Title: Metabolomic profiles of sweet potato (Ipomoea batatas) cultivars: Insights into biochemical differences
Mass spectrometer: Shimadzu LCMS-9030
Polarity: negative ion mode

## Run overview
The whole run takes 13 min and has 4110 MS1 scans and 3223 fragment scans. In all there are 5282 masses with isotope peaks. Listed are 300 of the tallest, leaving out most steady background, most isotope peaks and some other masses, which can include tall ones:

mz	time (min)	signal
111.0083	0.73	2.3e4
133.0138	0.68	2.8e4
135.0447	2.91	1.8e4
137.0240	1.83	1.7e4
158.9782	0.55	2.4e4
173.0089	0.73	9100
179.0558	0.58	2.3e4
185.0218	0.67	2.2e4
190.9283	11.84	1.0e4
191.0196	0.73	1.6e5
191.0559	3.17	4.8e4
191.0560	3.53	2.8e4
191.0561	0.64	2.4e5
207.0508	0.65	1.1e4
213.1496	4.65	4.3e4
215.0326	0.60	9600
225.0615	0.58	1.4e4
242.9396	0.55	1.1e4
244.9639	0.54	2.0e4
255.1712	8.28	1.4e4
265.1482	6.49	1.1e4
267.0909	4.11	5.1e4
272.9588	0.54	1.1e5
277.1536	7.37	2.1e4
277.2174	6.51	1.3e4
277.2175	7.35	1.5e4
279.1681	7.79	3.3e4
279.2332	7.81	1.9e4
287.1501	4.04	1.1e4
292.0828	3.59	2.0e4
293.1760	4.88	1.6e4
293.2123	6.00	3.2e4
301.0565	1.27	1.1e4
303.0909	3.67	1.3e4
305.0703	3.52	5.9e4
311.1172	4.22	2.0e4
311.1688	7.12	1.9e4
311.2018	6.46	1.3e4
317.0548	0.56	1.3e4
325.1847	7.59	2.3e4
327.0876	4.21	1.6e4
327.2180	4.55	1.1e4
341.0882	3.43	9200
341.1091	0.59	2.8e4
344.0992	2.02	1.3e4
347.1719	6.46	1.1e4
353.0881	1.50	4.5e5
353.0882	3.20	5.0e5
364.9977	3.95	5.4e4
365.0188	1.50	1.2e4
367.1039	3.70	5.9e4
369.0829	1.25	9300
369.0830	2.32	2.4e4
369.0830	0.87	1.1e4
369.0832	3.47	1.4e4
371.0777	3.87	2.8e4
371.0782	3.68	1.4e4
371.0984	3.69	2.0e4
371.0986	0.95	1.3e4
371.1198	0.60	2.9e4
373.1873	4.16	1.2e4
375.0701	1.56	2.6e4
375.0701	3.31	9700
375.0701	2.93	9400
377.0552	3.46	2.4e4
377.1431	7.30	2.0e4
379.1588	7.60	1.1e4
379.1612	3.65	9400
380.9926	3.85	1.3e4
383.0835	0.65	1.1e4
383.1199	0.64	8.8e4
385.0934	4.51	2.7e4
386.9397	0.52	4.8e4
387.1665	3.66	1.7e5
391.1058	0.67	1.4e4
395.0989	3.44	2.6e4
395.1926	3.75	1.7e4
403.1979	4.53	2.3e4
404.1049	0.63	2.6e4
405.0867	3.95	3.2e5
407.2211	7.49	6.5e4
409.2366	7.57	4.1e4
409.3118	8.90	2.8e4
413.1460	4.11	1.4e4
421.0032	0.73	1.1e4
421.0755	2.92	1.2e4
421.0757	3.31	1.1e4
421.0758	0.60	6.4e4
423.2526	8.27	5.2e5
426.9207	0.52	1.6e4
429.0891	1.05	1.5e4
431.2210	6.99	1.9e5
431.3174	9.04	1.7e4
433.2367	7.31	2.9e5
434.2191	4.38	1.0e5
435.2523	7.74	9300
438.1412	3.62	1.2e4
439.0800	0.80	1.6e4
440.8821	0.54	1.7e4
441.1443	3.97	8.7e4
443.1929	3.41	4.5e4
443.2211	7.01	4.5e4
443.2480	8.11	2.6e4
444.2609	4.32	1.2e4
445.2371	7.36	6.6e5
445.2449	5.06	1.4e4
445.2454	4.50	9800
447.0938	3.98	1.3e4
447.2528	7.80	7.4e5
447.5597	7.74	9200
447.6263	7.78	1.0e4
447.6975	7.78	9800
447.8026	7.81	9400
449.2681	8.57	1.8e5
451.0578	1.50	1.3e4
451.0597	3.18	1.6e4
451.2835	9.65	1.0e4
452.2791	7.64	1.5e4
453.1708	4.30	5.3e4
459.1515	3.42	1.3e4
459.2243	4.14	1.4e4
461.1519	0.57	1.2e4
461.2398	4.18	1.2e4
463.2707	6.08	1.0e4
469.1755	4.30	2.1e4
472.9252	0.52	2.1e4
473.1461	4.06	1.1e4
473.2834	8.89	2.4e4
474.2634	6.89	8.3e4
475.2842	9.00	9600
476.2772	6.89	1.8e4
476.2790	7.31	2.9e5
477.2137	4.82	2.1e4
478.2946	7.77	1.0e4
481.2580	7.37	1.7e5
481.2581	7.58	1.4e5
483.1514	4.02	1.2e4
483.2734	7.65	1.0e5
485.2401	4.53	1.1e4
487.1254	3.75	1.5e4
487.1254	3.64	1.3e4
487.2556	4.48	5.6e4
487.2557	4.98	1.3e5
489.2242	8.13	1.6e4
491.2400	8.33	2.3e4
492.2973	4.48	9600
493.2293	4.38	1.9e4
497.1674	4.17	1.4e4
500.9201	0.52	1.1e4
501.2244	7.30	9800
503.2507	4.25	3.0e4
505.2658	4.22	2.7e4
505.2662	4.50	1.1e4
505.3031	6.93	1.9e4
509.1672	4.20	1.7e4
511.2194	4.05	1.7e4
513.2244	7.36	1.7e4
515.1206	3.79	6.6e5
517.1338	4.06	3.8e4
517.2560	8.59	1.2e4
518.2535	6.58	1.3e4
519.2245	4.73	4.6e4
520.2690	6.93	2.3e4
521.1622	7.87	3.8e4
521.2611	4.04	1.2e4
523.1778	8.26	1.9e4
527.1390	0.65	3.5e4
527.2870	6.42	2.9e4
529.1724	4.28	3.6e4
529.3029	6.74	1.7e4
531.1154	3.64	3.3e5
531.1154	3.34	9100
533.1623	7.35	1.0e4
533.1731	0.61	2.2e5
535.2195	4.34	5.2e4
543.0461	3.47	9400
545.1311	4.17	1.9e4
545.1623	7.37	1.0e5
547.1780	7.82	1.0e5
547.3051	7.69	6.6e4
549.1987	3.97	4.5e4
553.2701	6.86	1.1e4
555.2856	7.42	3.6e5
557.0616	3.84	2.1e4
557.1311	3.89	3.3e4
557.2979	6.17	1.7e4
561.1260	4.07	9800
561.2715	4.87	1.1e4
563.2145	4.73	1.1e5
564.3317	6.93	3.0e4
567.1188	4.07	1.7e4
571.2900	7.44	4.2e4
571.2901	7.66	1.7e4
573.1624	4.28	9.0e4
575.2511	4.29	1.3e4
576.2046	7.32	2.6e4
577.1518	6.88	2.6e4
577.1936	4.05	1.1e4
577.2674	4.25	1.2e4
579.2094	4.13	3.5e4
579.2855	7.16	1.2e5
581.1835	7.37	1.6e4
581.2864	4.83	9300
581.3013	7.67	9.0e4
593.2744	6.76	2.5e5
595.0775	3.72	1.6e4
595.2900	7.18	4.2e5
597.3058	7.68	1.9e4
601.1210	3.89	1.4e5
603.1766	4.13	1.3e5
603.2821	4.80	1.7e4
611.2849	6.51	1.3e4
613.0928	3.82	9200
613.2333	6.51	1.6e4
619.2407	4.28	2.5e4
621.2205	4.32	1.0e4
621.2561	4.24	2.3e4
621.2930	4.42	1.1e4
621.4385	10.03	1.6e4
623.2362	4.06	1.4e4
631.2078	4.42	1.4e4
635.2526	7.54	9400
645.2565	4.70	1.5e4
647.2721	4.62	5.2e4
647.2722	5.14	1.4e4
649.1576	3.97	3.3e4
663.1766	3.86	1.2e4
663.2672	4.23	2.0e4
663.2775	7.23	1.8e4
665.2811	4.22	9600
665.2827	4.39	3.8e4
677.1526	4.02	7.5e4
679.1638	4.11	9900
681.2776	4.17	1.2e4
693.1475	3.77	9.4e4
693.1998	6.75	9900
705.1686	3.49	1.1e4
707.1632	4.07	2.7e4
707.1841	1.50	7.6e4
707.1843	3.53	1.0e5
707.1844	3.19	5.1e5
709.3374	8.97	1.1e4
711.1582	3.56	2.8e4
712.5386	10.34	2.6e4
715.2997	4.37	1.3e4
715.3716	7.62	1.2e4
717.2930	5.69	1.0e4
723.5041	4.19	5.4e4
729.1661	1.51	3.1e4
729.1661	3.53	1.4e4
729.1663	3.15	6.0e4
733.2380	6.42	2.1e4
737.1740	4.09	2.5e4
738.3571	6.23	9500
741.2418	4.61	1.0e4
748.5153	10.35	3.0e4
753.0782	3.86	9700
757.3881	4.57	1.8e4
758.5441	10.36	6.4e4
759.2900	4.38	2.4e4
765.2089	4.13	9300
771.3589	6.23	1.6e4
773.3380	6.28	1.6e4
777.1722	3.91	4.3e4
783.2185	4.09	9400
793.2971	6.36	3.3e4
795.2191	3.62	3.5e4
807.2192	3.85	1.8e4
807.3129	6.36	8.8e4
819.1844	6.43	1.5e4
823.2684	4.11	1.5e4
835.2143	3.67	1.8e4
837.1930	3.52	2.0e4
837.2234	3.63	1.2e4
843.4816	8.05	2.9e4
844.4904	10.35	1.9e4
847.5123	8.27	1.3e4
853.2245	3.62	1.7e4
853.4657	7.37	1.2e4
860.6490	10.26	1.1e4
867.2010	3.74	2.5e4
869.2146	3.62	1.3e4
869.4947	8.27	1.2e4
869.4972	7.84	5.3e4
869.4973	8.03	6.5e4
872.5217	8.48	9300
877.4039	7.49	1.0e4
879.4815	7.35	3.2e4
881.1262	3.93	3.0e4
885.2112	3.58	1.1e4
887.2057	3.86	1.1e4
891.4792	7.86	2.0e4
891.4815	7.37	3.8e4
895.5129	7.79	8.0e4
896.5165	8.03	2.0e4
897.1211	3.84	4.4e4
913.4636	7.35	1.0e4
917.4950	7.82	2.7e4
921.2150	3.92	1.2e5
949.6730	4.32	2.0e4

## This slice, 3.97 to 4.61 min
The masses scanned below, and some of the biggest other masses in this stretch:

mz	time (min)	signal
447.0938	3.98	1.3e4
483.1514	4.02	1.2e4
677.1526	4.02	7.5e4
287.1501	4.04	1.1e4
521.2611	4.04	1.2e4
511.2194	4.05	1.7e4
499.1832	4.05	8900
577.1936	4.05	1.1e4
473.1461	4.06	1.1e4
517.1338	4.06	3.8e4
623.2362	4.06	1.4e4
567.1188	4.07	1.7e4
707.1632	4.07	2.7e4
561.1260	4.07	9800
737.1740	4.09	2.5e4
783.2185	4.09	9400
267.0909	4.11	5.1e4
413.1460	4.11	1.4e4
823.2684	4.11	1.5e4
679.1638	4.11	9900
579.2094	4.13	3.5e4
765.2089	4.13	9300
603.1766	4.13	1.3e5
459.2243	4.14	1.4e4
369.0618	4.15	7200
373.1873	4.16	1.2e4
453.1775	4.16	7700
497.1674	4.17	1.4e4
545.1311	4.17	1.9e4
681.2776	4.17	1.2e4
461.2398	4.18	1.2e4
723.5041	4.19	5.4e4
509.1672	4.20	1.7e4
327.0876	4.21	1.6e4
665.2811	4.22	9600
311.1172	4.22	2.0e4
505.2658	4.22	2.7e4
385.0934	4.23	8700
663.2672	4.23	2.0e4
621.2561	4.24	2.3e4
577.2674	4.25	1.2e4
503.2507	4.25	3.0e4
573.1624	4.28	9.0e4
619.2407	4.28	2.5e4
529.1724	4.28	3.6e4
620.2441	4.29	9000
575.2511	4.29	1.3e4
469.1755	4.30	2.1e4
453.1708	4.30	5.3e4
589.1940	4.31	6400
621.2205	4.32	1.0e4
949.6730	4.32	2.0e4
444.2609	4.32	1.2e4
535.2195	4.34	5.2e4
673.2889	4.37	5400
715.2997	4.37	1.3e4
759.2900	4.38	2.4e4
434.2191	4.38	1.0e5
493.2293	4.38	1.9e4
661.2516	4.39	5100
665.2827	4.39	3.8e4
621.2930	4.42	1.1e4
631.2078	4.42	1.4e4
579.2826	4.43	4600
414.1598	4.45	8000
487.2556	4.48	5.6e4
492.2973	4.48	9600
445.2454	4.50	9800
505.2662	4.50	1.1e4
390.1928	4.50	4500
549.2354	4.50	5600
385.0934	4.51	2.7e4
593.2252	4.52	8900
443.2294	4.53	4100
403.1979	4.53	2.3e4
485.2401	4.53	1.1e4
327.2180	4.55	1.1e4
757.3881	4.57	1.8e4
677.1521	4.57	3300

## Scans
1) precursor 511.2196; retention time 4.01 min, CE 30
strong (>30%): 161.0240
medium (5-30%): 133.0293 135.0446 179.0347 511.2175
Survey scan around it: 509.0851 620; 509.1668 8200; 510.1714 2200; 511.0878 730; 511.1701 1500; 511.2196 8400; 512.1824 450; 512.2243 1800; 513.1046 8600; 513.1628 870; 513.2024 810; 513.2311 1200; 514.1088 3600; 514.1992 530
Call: C25H35O11-; most likely C25H36O11 as [M-H]-. No structure assigned. Estimated probability 0.99.
Peak assignments: 511.2175 C25H35O11- (precursor); 179.0347 C9H7O4-; 161.0240 C9H5O3-; 135.0446 C8H7O2-; 133.0293 C8H5O2-

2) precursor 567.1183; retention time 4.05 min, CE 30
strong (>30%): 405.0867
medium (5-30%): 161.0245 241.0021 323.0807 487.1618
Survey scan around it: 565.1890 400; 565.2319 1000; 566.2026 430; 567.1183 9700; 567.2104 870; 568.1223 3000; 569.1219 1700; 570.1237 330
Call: Ranked ion formulas (unconfirmed): C25H27O13S-, score 0.27.

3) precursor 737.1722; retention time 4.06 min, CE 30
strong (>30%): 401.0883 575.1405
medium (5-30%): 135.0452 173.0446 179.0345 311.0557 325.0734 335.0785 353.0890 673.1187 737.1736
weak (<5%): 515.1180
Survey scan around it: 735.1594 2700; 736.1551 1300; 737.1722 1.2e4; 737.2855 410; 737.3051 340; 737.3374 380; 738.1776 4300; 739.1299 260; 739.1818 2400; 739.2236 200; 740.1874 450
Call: C36H33O17-; most likely C36H34O17 as [M-H]-. No structure assigned. Estimated probability 0.92.
Peak assignments: 737.1736 C36H33O17- (precursor); 673.1187 C34H25O15-; 575.1405 C27H27O14-; 515.1180 C25H23O12-; 401.0883 C20H17O9-; 311.0557 C17H11O6-; 179.0345 C9H7O4-; 173.0446 C7H9O5-; 135.0452 C8H7O2-

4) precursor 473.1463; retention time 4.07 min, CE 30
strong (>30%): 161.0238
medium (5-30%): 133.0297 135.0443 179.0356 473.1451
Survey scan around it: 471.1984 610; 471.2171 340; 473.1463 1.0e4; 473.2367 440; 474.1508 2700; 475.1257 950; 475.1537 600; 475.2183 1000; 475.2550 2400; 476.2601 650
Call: C24H25O10-; most likely C24H26O10 as [M-H]-. No structure assigned. Estimated probability 0.91.
Peak assignments: 473.1451 C24H25O10- (precursor); 179.0356 C9H7O4-; 161.0238 C9H5O3-; 135.0443 C8H7O2-; 133.0297 C8H5O2-

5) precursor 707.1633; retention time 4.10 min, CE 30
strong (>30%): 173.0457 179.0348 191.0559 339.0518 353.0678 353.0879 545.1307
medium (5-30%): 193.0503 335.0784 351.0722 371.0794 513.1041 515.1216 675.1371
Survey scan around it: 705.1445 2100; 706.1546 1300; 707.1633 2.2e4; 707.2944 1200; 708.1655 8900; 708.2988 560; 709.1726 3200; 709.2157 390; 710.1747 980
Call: C35H31O16-; most likely C35H32O16 as [M-H]-. No structure assigned. Estimated probability 0.97.
Peak assignments: 675.1371 C34H27O15- (CH4O lost); 545.1307 C26H25O13-; 513.1041 C25H21O12-; 353.0879 C16H17O9-; 351.0722 C16H15O9-; 339.0518 C18H11O7-; 193.0503 C10H9O4-; 191.0559 C7H11O6-; 179.0348 C9H7O4-; 173.0457 C7H9O5-

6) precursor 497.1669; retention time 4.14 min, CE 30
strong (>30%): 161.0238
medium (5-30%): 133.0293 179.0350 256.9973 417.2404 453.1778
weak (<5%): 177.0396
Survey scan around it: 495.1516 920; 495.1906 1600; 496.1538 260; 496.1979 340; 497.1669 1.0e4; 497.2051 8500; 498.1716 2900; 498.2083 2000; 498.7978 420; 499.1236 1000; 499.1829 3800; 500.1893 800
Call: Ion formula C23H29O12-; adduct and structure open. Estimated probability 0.98.
Peak assignments: 179.0350 C9H7O4-; 177.0396 C6H9O6-; 161.0238 C9H5O3-; 133.0293 C8H5O2-

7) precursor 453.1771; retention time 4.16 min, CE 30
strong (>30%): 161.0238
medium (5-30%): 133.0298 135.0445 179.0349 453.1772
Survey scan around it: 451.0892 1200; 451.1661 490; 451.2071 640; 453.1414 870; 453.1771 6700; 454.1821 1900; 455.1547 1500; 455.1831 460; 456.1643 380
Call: C22H29O10-; most likely C22H30O10 as [M-H]-. No structure assigned. Estimated probability 0.94.
Peak assignments: 453.1772 C22H29O10- (precursor); 179.0349 C9H7O4-; 161.0238 C9H5O3-; 135.0445 C8H7O2-; 133.0298 C8H5O2-

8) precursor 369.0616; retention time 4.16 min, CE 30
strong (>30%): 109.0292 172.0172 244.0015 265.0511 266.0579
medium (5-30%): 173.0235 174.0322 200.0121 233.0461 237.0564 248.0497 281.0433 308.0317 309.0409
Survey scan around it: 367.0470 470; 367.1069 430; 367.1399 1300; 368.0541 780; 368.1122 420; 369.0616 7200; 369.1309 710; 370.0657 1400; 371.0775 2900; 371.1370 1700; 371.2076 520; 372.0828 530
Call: Ion formula C19H13O8-; adduct and structure open. Estimated probability 0.96.
Peak assignments: 309.0409 C17H9O6- (C2H4O2 lost); 266.0579 C16H10O4-•; 265.0511 C16H9O4-; 233.0461 C12H9O5-; 174.0322 C10H6O3-•; 109.0292 C6H5O2-

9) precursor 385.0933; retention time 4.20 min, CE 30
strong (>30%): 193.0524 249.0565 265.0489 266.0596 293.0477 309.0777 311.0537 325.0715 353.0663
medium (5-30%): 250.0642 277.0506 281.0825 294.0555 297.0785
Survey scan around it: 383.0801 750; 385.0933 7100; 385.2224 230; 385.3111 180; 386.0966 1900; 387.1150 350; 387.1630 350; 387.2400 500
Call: Ion formula C20H17O8-; adduct and structure open. This scan alone may not settle the call.

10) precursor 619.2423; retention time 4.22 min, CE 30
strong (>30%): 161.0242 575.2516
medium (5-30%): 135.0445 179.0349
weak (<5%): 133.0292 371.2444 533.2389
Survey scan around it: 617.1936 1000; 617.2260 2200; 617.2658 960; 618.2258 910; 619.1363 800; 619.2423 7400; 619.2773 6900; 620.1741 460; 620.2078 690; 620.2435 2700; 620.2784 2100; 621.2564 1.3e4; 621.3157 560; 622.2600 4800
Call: Tentative composition C31H39O13-. Estimated probability 0.60. The spectrum may be mixed.
Peak assignments: 533.2389 C28H37O10- (C3H2O3 lost); 179.0349 C9H7O4-; 161.0242 C9H5O3-; 135.0445 C8H7O2-; 133.0292 C8H5O2-

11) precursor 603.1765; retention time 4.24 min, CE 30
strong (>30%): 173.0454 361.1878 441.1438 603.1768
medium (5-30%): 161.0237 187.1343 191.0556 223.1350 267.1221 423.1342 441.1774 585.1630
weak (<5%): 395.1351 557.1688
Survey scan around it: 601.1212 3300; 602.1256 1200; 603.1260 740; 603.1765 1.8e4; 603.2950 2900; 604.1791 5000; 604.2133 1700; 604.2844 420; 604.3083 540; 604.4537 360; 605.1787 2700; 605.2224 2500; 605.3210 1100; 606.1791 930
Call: C26H35O14S-; most likely C26H36O14S as [M-H]-. No structure assigned. Estimated probability 0.83.
Peak assignments: 603.1768 C26H35O14S- (precursor); 585.1630 C26H33O13S- (H2O lost); 557.1688 C25H33O12S- (CH2O2 lost); 441.1438 C17H29O11S-; 395.1351 C19H23O9-; 191.0556 C7H11O6-; 187.1343 C10H19O3-; 173.0454 C7H9O5-; 161.0237 C9H5O3-

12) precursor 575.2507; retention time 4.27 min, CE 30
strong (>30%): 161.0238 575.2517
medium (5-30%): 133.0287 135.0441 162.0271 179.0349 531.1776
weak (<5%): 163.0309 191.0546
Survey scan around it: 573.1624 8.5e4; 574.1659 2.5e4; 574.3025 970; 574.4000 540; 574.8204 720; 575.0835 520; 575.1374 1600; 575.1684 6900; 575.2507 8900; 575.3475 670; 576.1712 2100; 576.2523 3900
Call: C30H39O11-; most likely C30H40O11 as [M-H]-. No structure assigned. Estimated probability 0.84. The spectrum may be mixed.
Peak assignments: 575.2517 C30H39O11- (precursor); 179.0349 C9H7O4-; 161.0238 C9H5O3-; 135.0441 C8H7O2-; 133.0287 C8H5O2-

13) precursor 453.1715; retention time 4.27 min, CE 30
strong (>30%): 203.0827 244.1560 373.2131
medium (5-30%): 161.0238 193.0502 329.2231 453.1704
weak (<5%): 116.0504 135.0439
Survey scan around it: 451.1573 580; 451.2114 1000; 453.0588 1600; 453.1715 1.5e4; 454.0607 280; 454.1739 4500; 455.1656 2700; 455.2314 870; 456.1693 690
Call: C21H29N2O7S-; most likely C21H30N2O7S as [M-H]-. No structure assigned. Estimated probability 0.84.
Peak assignments: 453.1704 C21H29N2O7S- (precursor); 373.2131 C21H29N2O4- (SO3 lost); 329.2231 C20H29N2O2-; 203.0827 C11H11N2O2-; 193.0502 C10H9O4-; 161.0238 C9H5O3-; 135.0439 C8H7O2-; 116.0504 C8H6N-
Possible structures for C21H30N2O7S [M-H]- (probability): O=C(CCCCCCCCCOS(=O)(=O)O)NC(Cc1c[nH]c2ccccc12)C(=O)O (in silico): 13%; CC(CCCCCCCC(=O)NC(Cc1c[nH]c2ccccc12)C(=O)O)OS(=O)(=O)O (in silico): 5%; other: 82%

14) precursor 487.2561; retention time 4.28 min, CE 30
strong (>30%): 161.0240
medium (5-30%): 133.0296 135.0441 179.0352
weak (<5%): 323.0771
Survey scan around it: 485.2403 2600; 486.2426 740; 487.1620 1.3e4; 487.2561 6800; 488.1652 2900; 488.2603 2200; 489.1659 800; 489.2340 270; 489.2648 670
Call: Tentative composition C24H39O10-. Estimated probability 0.60. The spectrum may be mixed.
Peak assignments: 179.0352 C9H7O4-; 161.0240 C9H5O3-; 135.0441 C8H7O2-; 133.0296 C8H5O2-

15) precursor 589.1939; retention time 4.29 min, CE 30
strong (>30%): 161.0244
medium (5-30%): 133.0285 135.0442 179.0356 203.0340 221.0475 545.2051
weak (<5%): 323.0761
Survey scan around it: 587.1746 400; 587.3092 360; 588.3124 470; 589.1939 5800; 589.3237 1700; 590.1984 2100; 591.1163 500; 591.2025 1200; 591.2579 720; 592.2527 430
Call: C29H33O13-; most likely C29H34O13 as [M-H]-. No structure assigned. Estimated probability 0.88.
Peak assignments: 323.0761 C15H15O8-; 203.0340 C11H7O4-; 179.0356 C9H7O4-; 161.0244 C9H5O3-; 135.0442 C8H7O2-; 133.0285 C8H5O2-

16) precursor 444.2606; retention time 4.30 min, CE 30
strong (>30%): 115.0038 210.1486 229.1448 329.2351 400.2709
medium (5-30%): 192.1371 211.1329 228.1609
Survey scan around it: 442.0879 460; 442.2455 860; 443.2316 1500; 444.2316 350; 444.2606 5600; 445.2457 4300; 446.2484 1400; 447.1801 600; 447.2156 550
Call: C22H38NO8-; most likely C22H39NO8 as [M-H]-. No structure assigned. Estimated probability 0.89. Class: Carboxylic acids and derivatives.
Peak assignments: 400.2709 C21H38NO6- (CO2 lost); 329.2351 C21H31NO2-•; 229.1448 C12H21O4-; 228.1609 C12H22NO3-; 211.1329 C12H19O3-; 210.1486 C12H20NO2-; 115.0038 C4H3O4-

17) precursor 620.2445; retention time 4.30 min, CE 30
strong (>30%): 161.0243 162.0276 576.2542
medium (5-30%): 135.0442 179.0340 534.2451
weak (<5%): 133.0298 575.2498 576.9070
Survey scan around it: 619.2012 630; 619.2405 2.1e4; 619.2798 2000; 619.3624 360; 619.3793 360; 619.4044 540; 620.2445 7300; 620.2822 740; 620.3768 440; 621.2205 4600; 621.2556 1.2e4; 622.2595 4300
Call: Ranked ion formulas (unconfirmed): C33H38N3O7S-, score 0.15. Losses from the precursor: CO2 to 576.2542.

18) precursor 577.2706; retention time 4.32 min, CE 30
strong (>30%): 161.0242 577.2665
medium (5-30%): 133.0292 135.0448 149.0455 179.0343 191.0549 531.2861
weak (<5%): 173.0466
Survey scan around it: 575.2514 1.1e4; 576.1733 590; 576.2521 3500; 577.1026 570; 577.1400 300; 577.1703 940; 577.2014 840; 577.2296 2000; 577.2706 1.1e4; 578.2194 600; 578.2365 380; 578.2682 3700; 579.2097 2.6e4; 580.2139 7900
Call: Ranked ion formulas (unconfirmed): C28H41N4O7S-, score 0.13.

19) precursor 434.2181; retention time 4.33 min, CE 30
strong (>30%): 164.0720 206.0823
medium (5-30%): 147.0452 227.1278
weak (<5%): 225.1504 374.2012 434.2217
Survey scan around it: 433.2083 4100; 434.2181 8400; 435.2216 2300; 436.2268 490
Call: C23H32NO7-; most likely C23H33NO7 as [M-H]-. No structure assigned. Estimated probability 0.78.
Peak assignments: 434.2217 C23H32NO7- (precursor); 227.1278 C12H19O4-; 206.0823 C11H12NO3-; 164.0720 C9H10NO2-; 147.0452 C9H7O2-

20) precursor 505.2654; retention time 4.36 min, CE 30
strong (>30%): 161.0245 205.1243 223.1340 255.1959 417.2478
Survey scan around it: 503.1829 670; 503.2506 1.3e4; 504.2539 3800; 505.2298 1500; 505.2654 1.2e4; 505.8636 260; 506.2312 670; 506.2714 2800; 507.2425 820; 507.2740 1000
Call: Tentative composition C24H41O11-. This scan alone may not settle the call. Estimated probability 0.75.
Peak assignments: 417.2478 C21H37O8- (C3H4O3 lost); 255.1959 C15H27O3-; 223.1340 C13H19O3-; 161.0245 C9H5O3-

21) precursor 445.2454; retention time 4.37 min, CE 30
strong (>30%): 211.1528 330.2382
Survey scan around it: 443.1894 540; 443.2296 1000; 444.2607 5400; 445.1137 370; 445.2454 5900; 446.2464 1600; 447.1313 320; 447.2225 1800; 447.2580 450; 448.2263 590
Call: Tentative composition C22H37O9-. This ion alone may not settle the call. Much of the strong signal is not assigned to this ion.

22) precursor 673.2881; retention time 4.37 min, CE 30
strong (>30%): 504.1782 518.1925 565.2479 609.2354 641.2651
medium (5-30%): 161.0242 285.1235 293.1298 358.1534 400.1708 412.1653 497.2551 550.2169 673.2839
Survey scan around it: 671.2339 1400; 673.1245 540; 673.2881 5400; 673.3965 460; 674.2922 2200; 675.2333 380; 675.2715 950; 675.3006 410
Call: C36H41N4O9-; most likely C36H42N4O9 as [M-H]-. No structure assigned. Estimated probability 0.87. Class: Tetrapyrroles and derivatives.
Peak assignments: 673.2839 C36H41N4O9- (precursor); 609.2354 C34H33N4O7-; 565.2479 C35H35NO6-•; 550.2169 C29H32N3O8-; 518.1925 C28H28N3O7-; 497.2551 C30H33N4O3-; 412.1653 C25H22N3O3-; 293.1298 C18H17N2O2-; 285.1235 C16H17N2O3-; 161.0242 C9H5O3-

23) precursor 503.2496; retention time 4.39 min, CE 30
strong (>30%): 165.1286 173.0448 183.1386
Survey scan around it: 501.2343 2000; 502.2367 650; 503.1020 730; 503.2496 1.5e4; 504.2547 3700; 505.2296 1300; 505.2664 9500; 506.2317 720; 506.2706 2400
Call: Tentative composition C24H39O11-. Estimated probability 0.72.
Peak assignments: 183.1386 C11H19O2-; 173.0448 C7H9O5-; 165.1286 C11H17O-

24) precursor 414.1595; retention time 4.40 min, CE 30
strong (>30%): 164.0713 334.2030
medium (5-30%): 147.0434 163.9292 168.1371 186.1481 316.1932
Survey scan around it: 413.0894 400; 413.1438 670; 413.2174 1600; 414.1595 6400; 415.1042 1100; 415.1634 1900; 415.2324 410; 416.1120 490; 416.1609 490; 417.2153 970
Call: C19H28NO7S-; most likely C19H29NO7S as [M-H]-. No structure assigned. Estimated probability 0.89. Class: Carboxylic acids and derivatives.
Peak assignments: 334.2030 C19H28NO4- (SO3 lost); 164.0713 C9H10NO2-
Possible structures for C19H29NO7S [M-H]- (probability): O=C(CCCCCCCCCOS(=O)(=O)O)NC(Cc1ccccc1)C(=O)O (in silico): 14%; other: 86%

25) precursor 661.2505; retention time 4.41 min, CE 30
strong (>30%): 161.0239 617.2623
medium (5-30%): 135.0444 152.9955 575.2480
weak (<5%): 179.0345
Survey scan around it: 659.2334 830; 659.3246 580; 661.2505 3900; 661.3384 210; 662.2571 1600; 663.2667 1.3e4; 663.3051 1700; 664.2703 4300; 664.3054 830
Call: Tentative composition C33H41O14-.

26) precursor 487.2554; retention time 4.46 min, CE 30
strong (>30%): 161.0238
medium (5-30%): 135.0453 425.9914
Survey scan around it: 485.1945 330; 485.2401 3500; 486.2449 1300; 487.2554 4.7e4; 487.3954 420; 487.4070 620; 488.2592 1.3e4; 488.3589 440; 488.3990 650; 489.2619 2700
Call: Tentative composition C24H39O10-. This ion alone may not settle the call. Estimated probability 0.60.
Peak assignments: 161.0238 C9H5O3-; 135.0453 C8H7O2-

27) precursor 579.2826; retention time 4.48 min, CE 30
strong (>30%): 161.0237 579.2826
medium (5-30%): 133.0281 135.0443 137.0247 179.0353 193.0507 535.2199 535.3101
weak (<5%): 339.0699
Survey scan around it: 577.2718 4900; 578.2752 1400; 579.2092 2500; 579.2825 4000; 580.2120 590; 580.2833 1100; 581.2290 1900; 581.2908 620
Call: [M-H]- of C30H44O11; a weak lead is CC(C)C1(O)CCC2(C)C(OC3OC(COC(=O)C=Cc4ccc(O)c(O)c4)C(O)C(O)C3O)CCC(C)(O)C2C1 or something close to it. Estimated probability 0.51. Class: Prenol lipids.
Peak assignments: 579.2826 C30H43O11- (precursor); 193.0507 C10H9O4-; 179.0353 C9H7O4-; 161.0237 C9H5O3-; 137.0247 C7H5O3-; 135.0443 C8H7O2-
Possible structures for C30H44O11 [M-H]- (probability): CC(C)C1(O)CCC2(C)C(OC3OC(COC(=O)C=Cc4ccc(O)c(O)c4)C(O)C(O)C3O)CCC(C)(O)C2C1: 32%; CC(C)C1CCC2(C)C(O)CCC(C)(O)C2C1OC1OC(COC(=O)C=Cc2ccc(O)c(O)c2)C(O)C(O)C1O (in silico): 4%; other: 64%

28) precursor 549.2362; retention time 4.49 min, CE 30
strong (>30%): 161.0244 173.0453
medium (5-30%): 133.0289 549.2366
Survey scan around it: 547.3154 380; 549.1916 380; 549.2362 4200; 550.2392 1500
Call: Tentative composition C28H37O11-. This scan alone may not settle the call. Estimated probability 0.74.
Peak assignments: 549.2366 C28H37O11- (precursor); 173.0453 C7H9O5-; 161.0244 C9H5O3-; 133.0289 C8H5O2-

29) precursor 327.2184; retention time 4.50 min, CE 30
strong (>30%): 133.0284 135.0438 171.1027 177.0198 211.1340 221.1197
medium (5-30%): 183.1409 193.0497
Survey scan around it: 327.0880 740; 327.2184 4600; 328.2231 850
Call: C18H31O5-; most likely C18H32O5 as [M-H]-. No structure assigned. Estimated probability 0.84. Class: Fatty Acyls. This scan alone may not settle the call.
Peak assignments: 211.1340 C12H19O3-; 171.1027 C9H15O3-; 133.0284 C8H5O2-

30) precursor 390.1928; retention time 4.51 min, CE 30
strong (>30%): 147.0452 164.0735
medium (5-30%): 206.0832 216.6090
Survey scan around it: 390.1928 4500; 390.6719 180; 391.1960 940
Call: Tentative composition C21H28NO6-. This scan alone may not settle the call. Much of the strong signal is not assigned to this ion.

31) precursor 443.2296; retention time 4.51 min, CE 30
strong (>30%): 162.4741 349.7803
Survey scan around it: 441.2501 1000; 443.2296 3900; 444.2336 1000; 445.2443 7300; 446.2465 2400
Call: Tentative composition C22H35O9-. This ion alone may not settle the call. Much of the strong signal is not assigned to this ion.

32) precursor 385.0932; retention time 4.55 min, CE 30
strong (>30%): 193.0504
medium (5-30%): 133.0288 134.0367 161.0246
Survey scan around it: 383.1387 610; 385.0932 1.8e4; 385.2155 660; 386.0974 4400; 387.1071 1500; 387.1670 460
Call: C20H17O8-; most likely C20H18O8 as [M-H]-. No structure assigned. Estimated probability 0.86.
Peak assignments: 193.0504 C10H9O4-; 161.0246 C9H5O3-; 134.0367 C8H6O2-•; 133.0288 C8H5O2-
Possible structures for C20H18O8 [M-H]- (probability): COC(=O)C=Cc1ccc2c(c1)OC(C(=O)OC)C(c1ccc(O)c(O)c1)O2: 17%; COC(=O)C=Cc1ccc2c(c1)OC(c1ccc(O)c(O)c1)C(C(=O)OC)O2: 5%; other: 78%

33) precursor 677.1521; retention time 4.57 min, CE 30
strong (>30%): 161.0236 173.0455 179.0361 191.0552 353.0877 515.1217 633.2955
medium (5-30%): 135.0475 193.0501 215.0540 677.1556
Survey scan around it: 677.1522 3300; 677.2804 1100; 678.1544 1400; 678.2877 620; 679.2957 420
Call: Ion formula C34H29O15-; adduct and structure open.

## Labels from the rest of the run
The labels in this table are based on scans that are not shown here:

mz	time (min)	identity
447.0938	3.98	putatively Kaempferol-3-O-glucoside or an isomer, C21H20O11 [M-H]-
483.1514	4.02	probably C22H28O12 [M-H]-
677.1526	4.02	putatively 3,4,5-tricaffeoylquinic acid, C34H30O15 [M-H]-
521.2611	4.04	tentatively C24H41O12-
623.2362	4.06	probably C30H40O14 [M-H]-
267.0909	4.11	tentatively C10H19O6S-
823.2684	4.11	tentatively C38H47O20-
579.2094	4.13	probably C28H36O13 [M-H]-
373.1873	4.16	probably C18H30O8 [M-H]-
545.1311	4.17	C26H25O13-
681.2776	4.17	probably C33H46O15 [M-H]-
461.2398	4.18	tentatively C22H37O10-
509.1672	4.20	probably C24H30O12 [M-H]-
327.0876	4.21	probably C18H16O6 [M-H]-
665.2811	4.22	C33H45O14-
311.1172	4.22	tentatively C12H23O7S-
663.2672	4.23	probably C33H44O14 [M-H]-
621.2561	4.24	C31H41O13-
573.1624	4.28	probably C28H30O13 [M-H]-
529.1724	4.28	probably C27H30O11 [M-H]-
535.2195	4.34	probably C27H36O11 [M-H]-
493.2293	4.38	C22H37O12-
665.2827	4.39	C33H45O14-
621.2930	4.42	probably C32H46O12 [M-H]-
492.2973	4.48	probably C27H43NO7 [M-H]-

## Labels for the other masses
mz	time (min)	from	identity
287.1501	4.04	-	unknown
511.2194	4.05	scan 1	probably C25H36O11 [M-H]-
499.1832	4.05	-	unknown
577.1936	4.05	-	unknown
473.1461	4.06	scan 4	probably C24H26O10 [M-H]-
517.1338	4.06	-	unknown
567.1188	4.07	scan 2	unknown
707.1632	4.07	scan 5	probably C35H32O16 [M-H]-
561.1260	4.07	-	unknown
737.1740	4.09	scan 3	probably C36H34O17 [M-H]-
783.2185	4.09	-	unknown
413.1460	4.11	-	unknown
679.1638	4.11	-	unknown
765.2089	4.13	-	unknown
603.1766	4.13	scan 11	probably C26H36O14S [M-H]-
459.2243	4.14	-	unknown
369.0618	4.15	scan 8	C19H13O8-
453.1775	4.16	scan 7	probably C22H30O10 [M-H]-
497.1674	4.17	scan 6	C23H29O12-
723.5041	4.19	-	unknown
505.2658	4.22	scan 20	tentatively C24H41O11-
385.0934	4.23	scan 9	probably C20H17O8-
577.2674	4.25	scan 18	unknown
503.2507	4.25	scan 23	tentatively C24H39O11-
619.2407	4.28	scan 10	tentatively C31H39O13- (the spectrum may be mixed)
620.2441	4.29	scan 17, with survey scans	probably an isotope peak of 619.2407
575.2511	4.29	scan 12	probably C30H40O11 [M-H]- (the spectrum may be mixed)
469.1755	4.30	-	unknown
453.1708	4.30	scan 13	probably C21H30N2O7S [M-H]-
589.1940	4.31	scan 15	probably C29H34O13 [M-H]-
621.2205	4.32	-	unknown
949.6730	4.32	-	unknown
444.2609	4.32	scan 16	probably C22H39NO8 [M-H]-
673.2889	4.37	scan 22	probably C36H42N4O9 [M-H]-
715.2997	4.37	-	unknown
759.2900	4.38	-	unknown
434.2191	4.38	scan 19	probably C23H33NO7 [M-H]-
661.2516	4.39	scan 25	tentatively C33H41O14-
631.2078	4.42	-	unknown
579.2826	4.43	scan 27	tentatively CC(C)C1(O)CCC2(C)C(OC3OC(COC(=O)C=Cc4ccc(O)c(O)c4)C(O)C(O)C3O)CCC(C)(O)C2C1 or an isomer, C30H44O11 [M-H]-
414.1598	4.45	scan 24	probably C19H29NO7S [M-H]-
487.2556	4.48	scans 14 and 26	tentatively C24H39O10- (the spectrum may be mixed)
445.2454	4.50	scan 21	tentatively C22H37O9- (the spectrum may be mixed)
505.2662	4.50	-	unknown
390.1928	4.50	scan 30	tentatively C21H28NO6- (the spectrum may be mixed)
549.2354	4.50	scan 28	tentatively C28H37O11-
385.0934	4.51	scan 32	probably C20H18O8 [M-H]-
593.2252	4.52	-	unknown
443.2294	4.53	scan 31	tentatively C22H35O9- (the spectrum may be mixed)
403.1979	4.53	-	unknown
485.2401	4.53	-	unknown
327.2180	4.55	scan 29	probably C18H32O5 [M-H]-
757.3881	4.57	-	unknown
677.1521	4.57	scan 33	probably C34H29O15-